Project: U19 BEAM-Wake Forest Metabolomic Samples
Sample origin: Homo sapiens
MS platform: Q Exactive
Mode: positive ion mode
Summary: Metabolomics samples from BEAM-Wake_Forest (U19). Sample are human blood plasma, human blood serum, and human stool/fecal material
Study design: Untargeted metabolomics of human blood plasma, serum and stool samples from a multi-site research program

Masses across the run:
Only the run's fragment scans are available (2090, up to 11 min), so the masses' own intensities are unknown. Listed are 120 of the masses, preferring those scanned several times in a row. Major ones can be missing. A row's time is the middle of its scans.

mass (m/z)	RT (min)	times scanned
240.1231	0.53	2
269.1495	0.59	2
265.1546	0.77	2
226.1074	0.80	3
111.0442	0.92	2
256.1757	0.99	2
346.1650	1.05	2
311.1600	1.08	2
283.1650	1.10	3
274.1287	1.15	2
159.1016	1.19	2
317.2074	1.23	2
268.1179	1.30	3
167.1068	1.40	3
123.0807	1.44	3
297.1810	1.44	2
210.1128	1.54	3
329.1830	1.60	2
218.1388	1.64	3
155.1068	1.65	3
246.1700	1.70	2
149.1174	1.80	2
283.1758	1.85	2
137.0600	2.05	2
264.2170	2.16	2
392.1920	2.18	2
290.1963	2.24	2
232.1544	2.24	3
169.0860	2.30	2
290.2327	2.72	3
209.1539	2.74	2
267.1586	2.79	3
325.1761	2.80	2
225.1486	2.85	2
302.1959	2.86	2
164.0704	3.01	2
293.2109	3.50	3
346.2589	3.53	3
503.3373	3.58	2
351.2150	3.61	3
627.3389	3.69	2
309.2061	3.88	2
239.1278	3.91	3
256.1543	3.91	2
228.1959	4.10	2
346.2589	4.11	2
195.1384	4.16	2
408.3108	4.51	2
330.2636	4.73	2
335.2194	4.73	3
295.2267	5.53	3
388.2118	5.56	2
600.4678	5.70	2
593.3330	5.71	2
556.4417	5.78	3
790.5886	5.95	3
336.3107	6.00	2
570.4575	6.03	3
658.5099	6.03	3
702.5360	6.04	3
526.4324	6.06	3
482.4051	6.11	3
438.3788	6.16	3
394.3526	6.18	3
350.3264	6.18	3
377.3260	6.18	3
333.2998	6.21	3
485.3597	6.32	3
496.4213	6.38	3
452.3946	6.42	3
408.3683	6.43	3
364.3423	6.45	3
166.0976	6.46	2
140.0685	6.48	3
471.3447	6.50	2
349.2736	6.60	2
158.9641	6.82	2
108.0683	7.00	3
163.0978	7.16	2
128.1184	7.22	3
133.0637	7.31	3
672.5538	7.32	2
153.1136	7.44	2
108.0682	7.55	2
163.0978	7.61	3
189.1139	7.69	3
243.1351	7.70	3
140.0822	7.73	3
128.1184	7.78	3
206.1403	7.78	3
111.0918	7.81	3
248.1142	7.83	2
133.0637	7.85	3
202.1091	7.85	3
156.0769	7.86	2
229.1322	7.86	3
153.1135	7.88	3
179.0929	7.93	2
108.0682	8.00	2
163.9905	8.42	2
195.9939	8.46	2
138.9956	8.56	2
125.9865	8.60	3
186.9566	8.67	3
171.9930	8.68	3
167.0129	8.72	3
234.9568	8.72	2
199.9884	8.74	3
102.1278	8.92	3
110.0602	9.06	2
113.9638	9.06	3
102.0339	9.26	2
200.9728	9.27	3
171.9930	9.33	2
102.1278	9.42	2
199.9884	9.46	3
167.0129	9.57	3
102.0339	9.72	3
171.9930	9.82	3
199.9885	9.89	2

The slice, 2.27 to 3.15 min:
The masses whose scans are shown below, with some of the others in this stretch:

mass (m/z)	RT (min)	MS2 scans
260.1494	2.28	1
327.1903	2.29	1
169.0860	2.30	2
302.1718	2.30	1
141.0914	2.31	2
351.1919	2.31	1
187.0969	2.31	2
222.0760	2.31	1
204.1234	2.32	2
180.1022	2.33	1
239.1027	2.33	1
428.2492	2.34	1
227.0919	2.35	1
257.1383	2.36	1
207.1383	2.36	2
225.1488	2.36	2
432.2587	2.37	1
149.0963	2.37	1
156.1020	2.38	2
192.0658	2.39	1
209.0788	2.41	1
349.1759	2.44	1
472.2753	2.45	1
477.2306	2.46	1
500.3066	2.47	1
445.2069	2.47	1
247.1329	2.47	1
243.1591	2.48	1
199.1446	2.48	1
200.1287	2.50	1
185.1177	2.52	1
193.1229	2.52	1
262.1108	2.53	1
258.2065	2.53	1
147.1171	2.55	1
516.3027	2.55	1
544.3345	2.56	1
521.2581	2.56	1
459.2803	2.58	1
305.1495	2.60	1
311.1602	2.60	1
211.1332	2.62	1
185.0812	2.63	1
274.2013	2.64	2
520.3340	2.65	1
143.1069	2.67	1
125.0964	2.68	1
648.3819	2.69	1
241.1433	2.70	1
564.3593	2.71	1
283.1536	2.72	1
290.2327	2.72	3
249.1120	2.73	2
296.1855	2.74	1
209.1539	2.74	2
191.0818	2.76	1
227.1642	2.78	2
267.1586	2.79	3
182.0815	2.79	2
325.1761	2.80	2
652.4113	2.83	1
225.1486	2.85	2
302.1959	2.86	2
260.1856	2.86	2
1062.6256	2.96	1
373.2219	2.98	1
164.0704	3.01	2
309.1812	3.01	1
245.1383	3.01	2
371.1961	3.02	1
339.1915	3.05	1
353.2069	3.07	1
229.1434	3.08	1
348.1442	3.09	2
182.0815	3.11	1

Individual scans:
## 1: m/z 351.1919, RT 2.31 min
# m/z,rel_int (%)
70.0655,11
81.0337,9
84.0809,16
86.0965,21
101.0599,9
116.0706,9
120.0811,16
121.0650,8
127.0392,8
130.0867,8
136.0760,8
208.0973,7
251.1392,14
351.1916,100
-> Fragments: 251.1392 C13H19N2O3+, 120.0811 C8H10N+, 86.0965 C5H12N+, 84.0809 C5H10N+, 81.0337 C5H5O+, 70.0655 C4H8N+. Likely formula C18H26N2O5 ([M+H]+, ion C18H27N2O5+). Confidence 0.76.

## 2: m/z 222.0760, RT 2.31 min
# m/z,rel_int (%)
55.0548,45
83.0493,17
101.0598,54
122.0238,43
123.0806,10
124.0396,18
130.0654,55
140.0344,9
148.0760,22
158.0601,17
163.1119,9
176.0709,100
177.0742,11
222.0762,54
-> Peaks explained: 176.0709 C10H10NO2+, 130.0654 C9H8N+, 101.0598 C5H9O2+. The ion is C11H12NO4+. Confidence 0.99.

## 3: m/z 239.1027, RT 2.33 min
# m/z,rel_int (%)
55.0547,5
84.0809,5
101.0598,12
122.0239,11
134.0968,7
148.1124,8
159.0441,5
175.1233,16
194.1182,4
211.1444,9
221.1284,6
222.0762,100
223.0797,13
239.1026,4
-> Fragments: 222.0762 C11H12NO4+, 148.1124 C10H14N+, 122.0239 C6H4NO2+, 101.0598 C5H9O2+. The ion is C11H15N2O4+. Confidence 0.97.

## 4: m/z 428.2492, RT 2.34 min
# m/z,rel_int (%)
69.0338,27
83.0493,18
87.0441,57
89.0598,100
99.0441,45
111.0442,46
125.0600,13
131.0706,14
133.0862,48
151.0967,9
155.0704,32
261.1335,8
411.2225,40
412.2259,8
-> Fragment formulas: 411.2225 C18H35O10+, 133.0862 C6H13O3+, 111.0442 C6H7O2+, 99.0441 C5H7O2+, 89.0598 C4H9O2+, 87.0441 C4H7O2+. Likely formula C18H34O10 ([M+NH4]+, ion C18H38NO10+). Confidence 0.98.

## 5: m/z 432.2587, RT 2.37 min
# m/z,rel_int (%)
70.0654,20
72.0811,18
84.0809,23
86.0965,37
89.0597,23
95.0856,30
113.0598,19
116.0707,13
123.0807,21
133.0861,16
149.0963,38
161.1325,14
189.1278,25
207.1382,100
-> The ion is C21H38NO8+. Confidence 0.93.

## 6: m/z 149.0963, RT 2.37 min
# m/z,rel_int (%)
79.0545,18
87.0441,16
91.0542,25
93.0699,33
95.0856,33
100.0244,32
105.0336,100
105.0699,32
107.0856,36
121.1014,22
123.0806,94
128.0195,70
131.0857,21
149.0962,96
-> Assigned product ions: 123.0806 C8H11O+, 107.0856 C8H11+, 105.0336 C7H5O+. The ion is C10H13O+. Confidence 1.00.

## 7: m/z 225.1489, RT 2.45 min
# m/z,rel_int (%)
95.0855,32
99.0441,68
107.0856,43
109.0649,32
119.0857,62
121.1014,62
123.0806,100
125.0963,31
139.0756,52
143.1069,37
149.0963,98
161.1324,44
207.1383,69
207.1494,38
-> Fragments: 207.1383 C13H19O2+, 149.0963 C10H13O+, 123.0806 C8H11O+, 99.0441 C5H7O2+. The ion is C13H21O3+. Confidence 1.00.

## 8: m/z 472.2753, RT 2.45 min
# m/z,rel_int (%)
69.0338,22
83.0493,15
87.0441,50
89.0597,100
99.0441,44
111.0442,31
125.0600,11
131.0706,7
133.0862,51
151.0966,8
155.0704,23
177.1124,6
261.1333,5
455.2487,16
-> Peaks explained: 155.0704 C8H11O3+, 133.0862 C6H13O3+, 111.0442 C6H7O2+, 99.0441 C5H7O2+, 89.0597 C4H9O2+, 87.0441 C4H7O2+. Likely formula C20H38O11 ([M+NH4]+, ion C20H42NO11+). Confidence 0.97.
Chance of each structure for C20H38O11 [M+NH4]+: OCCOCCOCCOCCOC1COC2C(OCCOCCOCCO)COC12 (in silico), p=12% | OCCOCCOCCOCCOC=COC=COCCOCCOCCOCCO (in silico), p=3% | something else, p=85%

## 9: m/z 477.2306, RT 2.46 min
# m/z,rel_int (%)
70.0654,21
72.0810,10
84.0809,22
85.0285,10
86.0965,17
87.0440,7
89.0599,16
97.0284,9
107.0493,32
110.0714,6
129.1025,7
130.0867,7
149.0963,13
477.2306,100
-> Appears at about the same time as scan 8, and the two masses fit one molecule, C20H38O11, as [M+NH4]+ there and [M+Na]+ here. From this scan alone: By mass alone: 107.0493 C7H7O+, 89.0599 C4H9O2+, 86.0965 C5H12N+, 84.0809 C5H10N+, 70.0654 C4H8N+. Formula candidates: C18H33N6O9+, score 0.09. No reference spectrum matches.

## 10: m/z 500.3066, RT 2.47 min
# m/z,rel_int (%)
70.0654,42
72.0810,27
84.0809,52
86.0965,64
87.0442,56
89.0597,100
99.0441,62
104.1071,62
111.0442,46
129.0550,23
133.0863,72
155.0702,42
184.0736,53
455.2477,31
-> Formula candidates: C22H46NO11+, score 0.86. Assuming C22H46NO11+: assigned product ions: 133.0863 C6H13O3+, 89.0597 C4H9O2+. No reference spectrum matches.

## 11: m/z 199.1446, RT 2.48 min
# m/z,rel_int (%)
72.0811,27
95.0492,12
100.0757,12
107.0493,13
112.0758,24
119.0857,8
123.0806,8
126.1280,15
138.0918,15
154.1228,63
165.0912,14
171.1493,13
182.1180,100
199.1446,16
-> Ion formula probably C10H19N2O2+. Confidence 0.82.

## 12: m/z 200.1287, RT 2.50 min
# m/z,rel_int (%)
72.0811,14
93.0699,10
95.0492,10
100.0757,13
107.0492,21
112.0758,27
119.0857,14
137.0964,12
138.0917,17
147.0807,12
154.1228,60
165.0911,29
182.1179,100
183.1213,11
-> Fragment formulas: 182.1179 C10H16NO2+, 165.0911 C10H13O2+, 154.1228 C9H16NO+, 147.0807 C10H11O+, 119.0857 C9H11+, 107.0492 C7H7O+. The ion is C10H18NO3+. Confidence 0.98.

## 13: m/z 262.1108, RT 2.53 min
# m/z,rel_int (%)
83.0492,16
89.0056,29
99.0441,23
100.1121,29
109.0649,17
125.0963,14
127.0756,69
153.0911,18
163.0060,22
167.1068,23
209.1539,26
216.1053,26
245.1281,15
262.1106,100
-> Mass differences fit CH2O2 to 216.1053. Fragments: 216.1053 C10H18NO2S+, 127.0756 C7H11O2+, 100.1121 C6H14N+, 89.0056 C3H5OS+. Likely formula C11H19NO4S ([M+H]+, ion C11H20NO4S+). Confidence 0.81.

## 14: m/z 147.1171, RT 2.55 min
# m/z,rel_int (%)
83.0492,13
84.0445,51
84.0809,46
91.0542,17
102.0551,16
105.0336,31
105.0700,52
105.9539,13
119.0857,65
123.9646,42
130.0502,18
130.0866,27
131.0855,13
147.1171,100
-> Mass differences fit C2H4 to 119.0857, C3H6 to 105.0700, C4H8 to 91.0542. By mass alone: 131.0855 C10H11+, 119.0857 C9H11+, 105.0700 C8H9+, 91.0542 C7H7+. No formula scored well. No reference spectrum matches.

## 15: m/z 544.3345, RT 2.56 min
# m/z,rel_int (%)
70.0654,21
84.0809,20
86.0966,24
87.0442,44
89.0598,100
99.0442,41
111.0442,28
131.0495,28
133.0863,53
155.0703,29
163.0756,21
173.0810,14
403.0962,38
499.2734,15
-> Fragment formulas: 133.0863 C6H13O3+, 89.0598 C4H9O2+, 87.0442 C4H7O2+. Ion formula probably C24H50NO12+. Confidence 0.75.

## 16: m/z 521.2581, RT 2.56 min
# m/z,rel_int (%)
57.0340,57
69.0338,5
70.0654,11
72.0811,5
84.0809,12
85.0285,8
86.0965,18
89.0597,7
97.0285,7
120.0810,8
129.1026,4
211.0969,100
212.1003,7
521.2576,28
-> By mass alone: 120.0810 C8H10N+, 86.0965 C5H12N+, 84.0809 C5H10N+, 70.0654 C4H8N+, 57.0340 C3H5O+. No formula scored well. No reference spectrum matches.

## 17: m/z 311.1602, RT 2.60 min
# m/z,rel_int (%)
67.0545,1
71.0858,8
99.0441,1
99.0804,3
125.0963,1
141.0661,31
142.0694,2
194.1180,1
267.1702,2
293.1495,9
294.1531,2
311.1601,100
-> Fragment formulas: 293.1495 C15H21N2O4+, 141.0661 C6H9N2O2+, 99.0804 C6H11O+, 71.0858 C5H11+. Level 4: C15H22N2O5 | [M+H]+.

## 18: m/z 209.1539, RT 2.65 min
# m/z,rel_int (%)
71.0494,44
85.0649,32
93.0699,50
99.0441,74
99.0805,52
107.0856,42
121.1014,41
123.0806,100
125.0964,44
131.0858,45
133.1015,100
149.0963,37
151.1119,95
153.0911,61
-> Assigned product ions: 133.1015 C10H13+, 123.0806 C8H11O+. The ion is C13H21O2+. Confidence 1.00.

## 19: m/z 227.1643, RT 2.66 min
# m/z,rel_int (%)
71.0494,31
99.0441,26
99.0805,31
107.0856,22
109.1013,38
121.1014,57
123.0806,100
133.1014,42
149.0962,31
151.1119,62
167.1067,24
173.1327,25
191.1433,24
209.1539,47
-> Assigned ions: 151.1119 C10H15O+, 123.0806 C8H11O+, 121.1014 C9H13+. The ion is C13H23O3+. Confidence 1.00.

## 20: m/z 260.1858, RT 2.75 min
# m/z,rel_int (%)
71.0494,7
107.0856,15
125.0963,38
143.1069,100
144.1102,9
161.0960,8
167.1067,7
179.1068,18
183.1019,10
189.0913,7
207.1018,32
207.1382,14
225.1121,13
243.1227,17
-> Assigned ions: 179.1068 C11H15O2+, 143.1069 C8H15O2+, 125.0963 C8H13O+, 107.0856 C8H11+. Likely formula C13H22O4 ([M+NH4]+, ion C13H26NO4+). Confidence 0.92.

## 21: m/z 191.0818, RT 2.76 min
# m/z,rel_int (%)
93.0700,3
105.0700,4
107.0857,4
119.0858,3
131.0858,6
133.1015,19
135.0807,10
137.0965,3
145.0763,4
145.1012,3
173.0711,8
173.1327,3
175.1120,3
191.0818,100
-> Mass differences fit H2O to 173.0711, CH2O2 to 145.0763. The ion is C10H11N2O2+. Possibly formed in the source.

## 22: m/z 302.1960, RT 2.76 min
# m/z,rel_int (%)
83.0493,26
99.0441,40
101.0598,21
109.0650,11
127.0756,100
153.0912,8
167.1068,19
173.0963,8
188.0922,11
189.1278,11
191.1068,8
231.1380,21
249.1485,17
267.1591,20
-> Likely formula C15H24O5 ([M+NH4]+, ion C15H28NO5+). Confidence 0.96.
Chance of each structure for C15H24O5 [M+NH4]+: 14-hydroxypentadecane-2,5,8,11-tetrone, CC(=O)CCC(=O)CCC(=O)CCC(=O)CCC(C)O, p=15% | something else, p=85%

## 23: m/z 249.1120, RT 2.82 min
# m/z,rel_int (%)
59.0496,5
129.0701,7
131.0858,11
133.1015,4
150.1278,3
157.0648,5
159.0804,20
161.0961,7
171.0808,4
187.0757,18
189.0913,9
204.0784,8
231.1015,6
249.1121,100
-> Fragment formulas: 189.0913 C12H13O2+, 187.0757 C12H11O2+, 159.0804 C11H11O+, 131.0858 C10H11+. The ion is C14H17O4+. Confidence 1.00.

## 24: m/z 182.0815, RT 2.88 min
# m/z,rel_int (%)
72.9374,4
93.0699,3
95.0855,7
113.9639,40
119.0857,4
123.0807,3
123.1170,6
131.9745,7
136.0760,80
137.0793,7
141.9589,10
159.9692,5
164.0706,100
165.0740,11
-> Fragments: 164.0706 C9H10NO2+, 136.0760 C8H10NO+, 95.0855 C7H11+. Likely formula C9H11NO3 ([M+H]+, ion C9H12NO3+). Confidence 0.90.

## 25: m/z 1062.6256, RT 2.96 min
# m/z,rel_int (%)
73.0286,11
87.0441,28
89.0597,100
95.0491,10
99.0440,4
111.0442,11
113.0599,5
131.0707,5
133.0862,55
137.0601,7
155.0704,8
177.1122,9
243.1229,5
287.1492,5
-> By mass alone: 133.0862 C6H13O3+, 111.0442 C6H7O2+, 89.0597 C4H9O2+, 87.0441 C4H7O2+, 73.0286 C3H5O2+. No formula scored well. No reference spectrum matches.

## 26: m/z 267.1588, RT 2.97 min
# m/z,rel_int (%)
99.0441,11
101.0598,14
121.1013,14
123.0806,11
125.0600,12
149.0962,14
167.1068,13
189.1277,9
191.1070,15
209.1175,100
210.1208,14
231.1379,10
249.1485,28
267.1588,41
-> This mass peaks at the same time as that of scan 22, and together they fit one molecule, C15H24O5, as [M+NH4]+ there and [M+H-H2O]+ here. The ion is then C15H23O4+.

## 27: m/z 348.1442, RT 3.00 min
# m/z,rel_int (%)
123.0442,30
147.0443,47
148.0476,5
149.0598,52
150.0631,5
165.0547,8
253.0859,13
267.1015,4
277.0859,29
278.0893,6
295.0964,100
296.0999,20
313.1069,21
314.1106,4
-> Peaks explained: 295.0964 C18H15O4+, 149.0598 C9H9O2+, 147.0443 C9H7O2+, 123.0442 C7H7O2+. Likely formula C18H18O6 ([M+NH4]+, ion C18H22NO6+). Confidence 0.99.
Chance of each structure for C18H18O6 [M+NH4]+: O=C(O)CC(c1cccc(O)c1)C(CC(=O)O)c1cccc(O)c1 (in silico), p=12% | O=C(O)CCc1ccc(Oc2cc(CCC(=O)O)ccc2O)cc1, p=4% | something else, p=84%

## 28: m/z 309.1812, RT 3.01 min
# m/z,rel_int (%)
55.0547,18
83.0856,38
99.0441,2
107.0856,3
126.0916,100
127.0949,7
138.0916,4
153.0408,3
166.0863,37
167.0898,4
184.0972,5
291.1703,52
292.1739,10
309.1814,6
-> Mass differences fit H2O to 291.1703. Ion formula probably C16H25N2O4+. This scan alone may not settle the call. Confidence 0.78.

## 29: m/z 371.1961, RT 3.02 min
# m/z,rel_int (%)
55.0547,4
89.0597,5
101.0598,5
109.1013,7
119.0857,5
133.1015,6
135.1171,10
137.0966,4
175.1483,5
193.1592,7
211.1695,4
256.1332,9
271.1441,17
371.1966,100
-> By mass alone: 135.1171 C10H15+, 133.1015 C10H13+, 109.1013 C8H13+, 101.0598 C5H9O2+, 89.0597 C4H9O2+. No formula scored well. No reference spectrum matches.

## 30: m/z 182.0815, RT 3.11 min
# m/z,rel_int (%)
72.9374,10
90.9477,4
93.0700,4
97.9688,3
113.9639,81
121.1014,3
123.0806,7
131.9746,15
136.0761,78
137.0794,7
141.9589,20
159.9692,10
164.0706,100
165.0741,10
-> Assigned product ions: 164.0706 C9H10NO2+, 136.0761 C8H10NO+, 123.0806 C8H11O+. Likely formula C9H11NO3 ([M+H]+, ion C9H12NO3+). Confidence 0.90.

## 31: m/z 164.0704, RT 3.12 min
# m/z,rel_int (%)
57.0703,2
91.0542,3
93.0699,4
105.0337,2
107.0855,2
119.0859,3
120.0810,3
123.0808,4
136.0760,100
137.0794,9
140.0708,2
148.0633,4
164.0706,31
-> The ion is C9H10NO2+. Confidence 0.98.
Chance of each structure for C9H11NO3 [M+H-H2O]+: Tyrosine, NC(Cc1ccc(O)cc1)C(=O)O, p=15% | 2-(2-imino-6-oxocyclohexylidene)propanoic acid, CC(C(=O)O)=C1C(=N)CCCC1=O, p=5% | CC(=O)c1c(CO)cnc(C)c1O, p=4% | 3-Hydroxyphenylalanine, NC(Cc1cccc(O)c1)C(=O)O, p=3% | something else, p=73%

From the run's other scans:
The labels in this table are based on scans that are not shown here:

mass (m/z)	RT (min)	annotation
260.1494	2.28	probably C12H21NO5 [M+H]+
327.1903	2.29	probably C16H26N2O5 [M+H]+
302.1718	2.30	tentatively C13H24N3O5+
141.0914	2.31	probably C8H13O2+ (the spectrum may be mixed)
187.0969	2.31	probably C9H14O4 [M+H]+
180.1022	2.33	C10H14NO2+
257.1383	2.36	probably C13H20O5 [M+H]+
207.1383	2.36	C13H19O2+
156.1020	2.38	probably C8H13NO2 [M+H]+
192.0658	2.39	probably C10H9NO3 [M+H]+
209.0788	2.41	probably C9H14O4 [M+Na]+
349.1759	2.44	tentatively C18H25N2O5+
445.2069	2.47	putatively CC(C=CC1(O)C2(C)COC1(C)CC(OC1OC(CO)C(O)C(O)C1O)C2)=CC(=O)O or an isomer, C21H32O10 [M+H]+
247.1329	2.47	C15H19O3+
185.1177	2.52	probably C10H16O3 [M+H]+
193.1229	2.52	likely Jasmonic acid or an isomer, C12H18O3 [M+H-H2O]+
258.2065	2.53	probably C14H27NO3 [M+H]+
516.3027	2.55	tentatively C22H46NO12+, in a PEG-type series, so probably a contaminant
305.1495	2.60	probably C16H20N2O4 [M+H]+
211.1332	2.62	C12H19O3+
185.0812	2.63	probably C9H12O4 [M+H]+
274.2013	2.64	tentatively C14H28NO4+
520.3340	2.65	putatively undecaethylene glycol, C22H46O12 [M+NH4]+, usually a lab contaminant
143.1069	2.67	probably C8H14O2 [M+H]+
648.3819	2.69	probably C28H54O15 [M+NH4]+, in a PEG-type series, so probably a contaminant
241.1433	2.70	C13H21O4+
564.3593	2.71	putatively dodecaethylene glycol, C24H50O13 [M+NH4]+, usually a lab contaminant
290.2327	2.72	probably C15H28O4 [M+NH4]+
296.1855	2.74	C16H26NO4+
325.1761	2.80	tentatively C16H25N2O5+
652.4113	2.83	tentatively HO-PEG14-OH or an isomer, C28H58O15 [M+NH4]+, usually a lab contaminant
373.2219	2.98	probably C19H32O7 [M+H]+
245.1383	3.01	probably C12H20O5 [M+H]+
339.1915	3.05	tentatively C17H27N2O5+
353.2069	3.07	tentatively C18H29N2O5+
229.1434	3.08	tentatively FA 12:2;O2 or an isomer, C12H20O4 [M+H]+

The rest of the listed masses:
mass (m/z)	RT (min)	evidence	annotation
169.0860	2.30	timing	probably [M+H-H2O]+ of the molecule that gives 187.0969 (C9H14O4)
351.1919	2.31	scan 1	probably C18H26N2O5 [M+H]+
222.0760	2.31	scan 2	C11H12NO4+
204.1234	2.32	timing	probably [M+NH4]+ of the molecule that gives 187.0969 (C9H14O4)
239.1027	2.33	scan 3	C11H15N2O4+
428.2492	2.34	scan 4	probably C18H34O10 [M+NH4]+, in a PEG-type series, so probably a contaminant
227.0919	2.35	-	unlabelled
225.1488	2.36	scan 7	C13H21O3+
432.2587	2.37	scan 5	C21H38NO8+
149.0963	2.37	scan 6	C10H13O+
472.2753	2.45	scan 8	probably C20H38O11 [M+NH4]+, in a PEG-type series, so probably a contaminant
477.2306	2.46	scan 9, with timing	probably [M+Na]+ of the molecule that gives 472.2753 (C20H38O11), in a PEG-type series, so probably a contaminant
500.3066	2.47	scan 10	unlabelled
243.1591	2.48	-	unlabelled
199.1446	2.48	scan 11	tentatively C10H19N2O2+
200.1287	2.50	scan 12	C10H18NO3+
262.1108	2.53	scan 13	probably C11H19NO4S [M+H]+
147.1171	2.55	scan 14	unlabelled
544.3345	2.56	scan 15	tentatively C24H50NO12+
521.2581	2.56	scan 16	unlabelled
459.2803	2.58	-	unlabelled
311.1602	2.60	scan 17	probably C15H22N2O5 [M+H]+
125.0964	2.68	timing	probably [M+H-H2O]+ of the molecule that gives 143.1069 (C8H14O2)
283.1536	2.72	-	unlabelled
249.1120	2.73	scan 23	C14H17O4+
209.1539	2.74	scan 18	C13H21O2+
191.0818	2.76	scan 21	probably C10H11N2O2+
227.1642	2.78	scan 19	C13H23O3+
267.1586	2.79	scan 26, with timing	probably [M+H-H2O]+ of the molecule that gives 302.1959 (C15H24O5)
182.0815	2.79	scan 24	probably C9H11NO3 [M+H]+
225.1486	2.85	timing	probably [M+H-H2O]+ of the molecule that gives 260.1856 (C13H22O4)
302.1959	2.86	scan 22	probably C15H24O5 [M+NH4]+
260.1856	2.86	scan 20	probably C13H22O4 [M+NH4]+
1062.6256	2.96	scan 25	unlabelled
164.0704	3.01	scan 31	C9H10NO2+
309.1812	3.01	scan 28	tentatively C16H25N2O4+
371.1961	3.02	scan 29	unlabelled
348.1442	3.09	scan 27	probably C18H18O6 [M+NH4]+
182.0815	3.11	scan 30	probably C9H11NO3 [M+H]+

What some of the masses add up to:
- At 2.31 min, 3 masses probably come from one molecule, C9H14O4: 187.0969 [M+H]+, 204.1234 [M+NH4]+ and 169.0860 [M+H-H2O]+.
- At 2.45 min, 2 masses probably come from one molecule, C20H38O11, in a PEG-type series, so probably a contaminant: 472.2753 [M+NH4]+ and 477.2306 [M+Na]+.
- At 2.67 min, 2 masses probably come from one molecule, C8H14O2: 143.1069 [M+H]+ and 125.0964 [M+H-H2O]+.
- At 2.86 min, 2 masses probably come from one molecule, C15H24O5: 302.1959 [M+NH4]+ and 267.1586 [M+H-H2O]+.
- At 2.86 min, 2 masses probably come from one molecule, C13H22O4: 260.1856 [M+NH4]+ and 225.1486 [M+H-H2O]+.